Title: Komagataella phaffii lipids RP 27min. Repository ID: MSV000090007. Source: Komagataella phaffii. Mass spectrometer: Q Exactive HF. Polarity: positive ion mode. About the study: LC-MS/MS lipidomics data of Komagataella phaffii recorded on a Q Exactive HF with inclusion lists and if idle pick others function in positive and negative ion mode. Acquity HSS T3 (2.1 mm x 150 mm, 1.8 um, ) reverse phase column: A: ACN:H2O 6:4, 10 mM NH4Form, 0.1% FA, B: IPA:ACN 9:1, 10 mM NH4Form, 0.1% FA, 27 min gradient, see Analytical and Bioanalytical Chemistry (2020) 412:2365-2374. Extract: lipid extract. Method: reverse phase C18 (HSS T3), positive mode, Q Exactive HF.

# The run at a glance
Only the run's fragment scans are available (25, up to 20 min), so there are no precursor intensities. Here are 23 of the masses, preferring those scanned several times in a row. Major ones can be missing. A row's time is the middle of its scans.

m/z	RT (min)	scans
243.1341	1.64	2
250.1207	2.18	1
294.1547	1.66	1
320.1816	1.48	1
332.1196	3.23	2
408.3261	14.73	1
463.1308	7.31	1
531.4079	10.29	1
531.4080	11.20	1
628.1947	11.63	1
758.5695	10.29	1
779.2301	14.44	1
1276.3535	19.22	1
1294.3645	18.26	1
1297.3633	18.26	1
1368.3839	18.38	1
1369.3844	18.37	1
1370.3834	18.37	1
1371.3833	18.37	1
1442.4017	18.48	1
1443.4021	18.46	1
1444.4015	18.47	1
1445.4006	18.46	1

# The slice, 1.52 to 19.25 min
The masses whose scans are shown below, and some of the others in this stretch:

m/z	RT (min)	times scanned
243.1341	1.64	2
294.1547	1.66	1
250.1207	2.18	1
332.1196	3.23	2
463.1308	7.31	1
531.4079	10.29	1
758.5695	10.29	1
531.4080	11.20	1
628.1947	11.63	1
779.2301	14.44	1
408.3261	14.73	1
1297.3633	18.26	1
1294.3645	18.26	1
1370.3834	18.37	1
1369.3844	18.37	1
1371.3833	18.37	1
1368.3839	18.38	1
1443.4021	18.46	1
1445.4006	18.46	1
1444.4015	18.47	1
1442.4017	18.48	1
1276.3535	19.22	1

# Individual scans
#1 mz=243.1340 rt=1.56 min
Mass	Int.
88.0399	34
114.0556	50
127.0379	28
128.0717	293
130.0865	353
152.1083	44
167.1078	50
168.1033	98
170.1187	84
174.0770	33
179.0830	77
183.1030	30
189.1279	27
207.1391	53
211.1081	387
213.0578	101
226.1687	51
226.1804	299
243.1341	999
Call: Mass differences fit C2H5NO2 to 168.1033. By mass alone: 152.1083 C9H14NO+, 128.0717 C6H10NO2+, 114.0556 C5H8NO2+, 88.0399 C3H6NO2+.

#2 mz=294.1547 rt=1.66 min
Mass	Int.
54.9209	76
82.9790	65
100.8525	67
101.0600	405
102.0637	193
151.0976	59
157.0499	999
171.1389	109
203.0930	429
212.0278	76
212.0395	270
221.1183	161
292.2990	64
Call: Composition C12H24NO7+; not identified further.

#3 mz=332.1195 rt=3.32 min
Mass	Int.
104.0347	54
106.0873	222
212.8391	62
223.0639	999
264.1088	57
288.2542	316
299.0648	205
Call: By mass alone: 106.0873 C4H12NO2+, 104.0347 C3H6NO3+.

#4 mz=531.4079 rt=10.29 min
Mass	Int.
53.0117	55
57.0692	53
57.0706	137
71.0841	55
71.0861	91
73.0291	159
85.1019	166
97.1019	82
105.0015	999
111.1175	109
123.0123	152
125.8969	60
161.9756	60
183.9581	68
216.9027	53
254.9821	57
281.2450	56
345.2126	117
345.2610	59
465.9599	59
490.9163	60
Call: Likely formula C30H58O5S ([M+H]+, ion C30H59O5S+). Class: Carboxylic acids and derivatives.
Fragment ions:
  57.0706: C4H9+
  71.0861: C5H11+
  73.0291: C3H5O2+
  85.1019: C6H13+
  97.1019: C7H13+
  105.0015: C3H5O2S+
  111.1175: C8H15+
  123.0123: C3H7O3S+
  345.2126: C18H33O4S+ (loss of C12H26O)

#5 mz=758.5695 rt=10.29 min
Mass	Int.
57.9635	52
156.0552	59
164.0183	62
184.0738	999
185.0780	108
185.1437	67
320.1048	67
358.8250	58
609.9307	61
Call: Fragments are those of a phosphatidylcholine. Mass fits PC 34:2, C42H80NO8P, as [M+H]+.

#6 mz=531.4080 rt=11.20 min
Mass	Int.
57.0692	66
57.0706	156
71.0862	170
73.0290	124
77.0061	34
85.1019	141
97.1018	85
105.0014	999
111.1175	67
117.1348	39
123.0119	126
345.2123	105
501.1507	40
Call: Likely CCCCCCCCCCCCOC(=O)CCSCCC(=O)OCCCCCCC(O)CCCCC or a close isomer (C30H58O5S, [M+H]+). Class: Carboxylic acids and derivatives.
Fragment ions:
  57.0706: C4H9+
  71.0862: C5H11+
  73.0290: C3H5O2+
  85.1019: C6H13+
  97.1018: C7H13+
  105.0014: C3H5O2S+
  111.1175: C8H15+
  123.0119: C3H7O3S+
  345.2123: C18H33O4S+ (loss of C12H26O)

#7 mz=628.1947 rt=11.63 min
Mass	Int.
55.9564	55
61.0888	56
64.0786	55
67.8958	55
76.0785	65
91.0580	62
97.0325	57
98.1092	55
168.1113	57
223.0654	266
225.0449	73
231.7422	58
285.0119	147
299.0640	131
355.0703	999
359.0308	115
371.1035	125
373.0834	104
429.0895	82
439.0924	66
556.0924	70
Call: Likely siloxane background ion.

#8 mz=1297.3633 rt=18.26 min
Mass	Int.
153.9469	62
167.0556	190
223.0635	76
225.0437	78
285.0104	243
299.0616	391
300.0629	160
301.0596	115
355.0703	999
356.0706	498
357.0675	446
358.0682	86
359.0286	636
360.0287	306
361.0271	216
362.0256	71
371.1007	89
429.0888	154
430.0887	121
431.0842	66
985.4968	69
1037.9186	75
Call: Likely siloxane background ion.

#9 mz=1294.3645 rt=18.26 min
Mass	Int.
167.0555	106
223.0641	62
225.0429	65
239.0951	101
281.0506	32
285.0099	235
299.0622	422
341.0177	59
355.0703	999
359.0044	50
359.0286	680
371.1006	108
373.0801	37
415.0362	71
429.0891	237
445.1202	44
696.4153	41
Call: Likely siloxane background ion.

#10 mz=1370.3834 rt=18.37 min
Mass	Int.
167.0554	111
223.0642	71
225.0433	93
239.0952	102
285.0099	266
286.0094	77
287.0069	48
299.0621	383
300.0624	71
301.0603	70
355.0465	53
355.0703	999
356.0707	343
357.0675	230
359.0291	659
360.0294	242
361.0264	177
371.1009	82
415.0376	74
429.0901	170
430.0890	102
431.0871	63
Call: Likely siloxane background ion.

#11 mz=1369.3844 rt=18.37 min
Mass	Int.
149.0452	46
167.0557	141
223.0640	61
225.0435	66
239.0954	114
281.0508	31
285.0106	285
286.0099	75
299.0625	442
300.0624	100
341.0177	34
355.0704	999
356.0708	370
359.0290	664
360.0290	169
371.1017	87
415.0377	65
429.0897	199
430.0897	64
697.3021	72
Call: Likely siloxane background ion.

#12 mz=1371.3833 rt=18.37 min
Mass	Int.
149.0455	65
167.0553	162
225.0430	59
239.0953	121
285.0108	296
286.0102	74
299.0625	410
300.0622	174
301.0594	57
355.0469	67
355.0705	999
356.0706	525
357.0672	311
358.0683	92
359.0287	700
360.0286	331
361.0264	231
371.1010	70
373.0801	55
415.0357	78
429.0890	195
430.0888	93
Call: Likely siloxane background ion.

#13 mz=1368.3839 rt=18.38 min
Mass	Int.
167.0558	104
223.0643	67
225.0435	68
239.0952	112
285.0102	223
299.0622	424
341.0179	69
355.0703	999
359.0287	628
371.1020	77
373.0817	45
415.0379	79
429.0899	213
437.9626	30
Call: Likely siloxane background ion.

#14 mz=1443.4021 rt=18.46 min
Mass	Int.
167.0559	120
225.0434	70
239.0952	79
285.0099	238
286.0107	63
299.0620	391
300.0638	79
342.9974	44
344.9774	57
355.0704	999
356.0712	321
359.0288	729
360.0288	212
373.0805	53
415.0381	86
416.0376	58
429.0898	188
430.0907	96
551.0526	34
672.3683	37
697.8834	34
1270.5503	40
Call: Likely siloxane background ion.

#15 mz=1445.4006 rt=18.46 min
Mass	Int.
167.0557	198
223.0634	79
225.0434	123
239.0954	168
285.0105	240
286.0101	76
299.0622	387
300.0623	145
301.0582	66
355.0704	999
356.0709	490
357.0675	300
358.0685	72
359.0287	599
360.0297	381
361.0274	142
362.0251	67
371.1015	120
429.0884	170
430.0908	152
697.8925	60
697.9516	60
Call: Likely siloxane background ion.

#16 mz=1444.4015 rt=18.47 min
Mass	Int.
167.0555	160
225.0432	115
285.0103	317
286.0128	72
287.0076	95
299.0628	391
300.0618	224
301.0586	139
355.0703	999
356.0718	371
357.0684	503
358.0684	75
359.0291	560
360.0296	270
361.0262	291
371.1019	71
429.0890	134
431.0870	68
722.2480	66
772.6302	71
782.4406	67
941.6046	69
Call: Likely siloxane background ion.

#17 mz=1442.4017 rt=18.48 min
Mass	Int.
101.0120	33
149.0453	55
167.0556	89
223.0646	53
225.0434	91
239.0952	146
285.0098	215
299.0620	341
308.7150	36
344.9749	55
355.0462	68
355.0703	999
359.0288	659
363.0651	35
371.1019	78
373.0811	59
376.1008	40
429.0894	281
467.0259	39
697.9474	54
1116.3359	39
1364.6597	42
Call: Likely siloxane background ion.

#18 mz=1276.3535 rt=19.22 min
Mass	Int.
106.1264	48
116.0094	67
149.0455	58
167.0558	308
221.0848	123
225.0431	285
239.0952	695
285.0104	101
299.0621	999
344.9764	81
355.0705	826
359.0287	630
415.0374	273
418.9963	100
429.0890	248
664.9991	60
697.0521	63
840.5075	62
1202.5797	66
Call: Likely siloxane background ion.

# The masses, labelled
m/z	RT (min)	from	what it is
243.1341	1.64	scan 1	unknown
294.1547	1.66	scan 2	probably C12H24NO7+
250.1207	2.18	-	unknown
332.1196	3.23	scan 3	unknown
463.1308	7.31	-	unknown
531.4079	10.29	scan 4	probably C30H58O5S [M+H]+
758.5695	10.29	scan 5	PC 34:2, C42H80NO8P [M+H]+
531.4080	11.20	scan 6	likely CCCCCCCCCCCCOC(=O)CCSCCC(=O)OCCCCCCC(O)CCCCC or an isomer, C30H58O5S [M+H]+, usually a lab contaminant
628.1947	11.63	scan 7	probably a siloxane background ion
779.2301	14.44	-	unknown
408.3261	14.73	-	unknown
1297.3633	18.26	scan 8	probably a siloxane background ion
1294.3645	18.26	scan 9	probably a siloxane background ion
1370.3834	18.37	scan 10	probably a siloxane background ion
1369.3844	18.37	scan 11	probably a siloxane background ion
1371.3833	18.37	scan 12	probably a siloxane background ion
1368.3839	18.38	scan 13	probably a siloxane background ion
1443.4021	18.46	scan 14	probably a siloxane background ion
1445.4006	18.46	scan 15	probably a siloxane background ion
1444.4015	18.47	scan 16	probably a siloxane background ion
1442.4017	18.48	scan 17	probably a siloxane background ion
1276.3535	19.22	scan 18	probably a siloxane background ion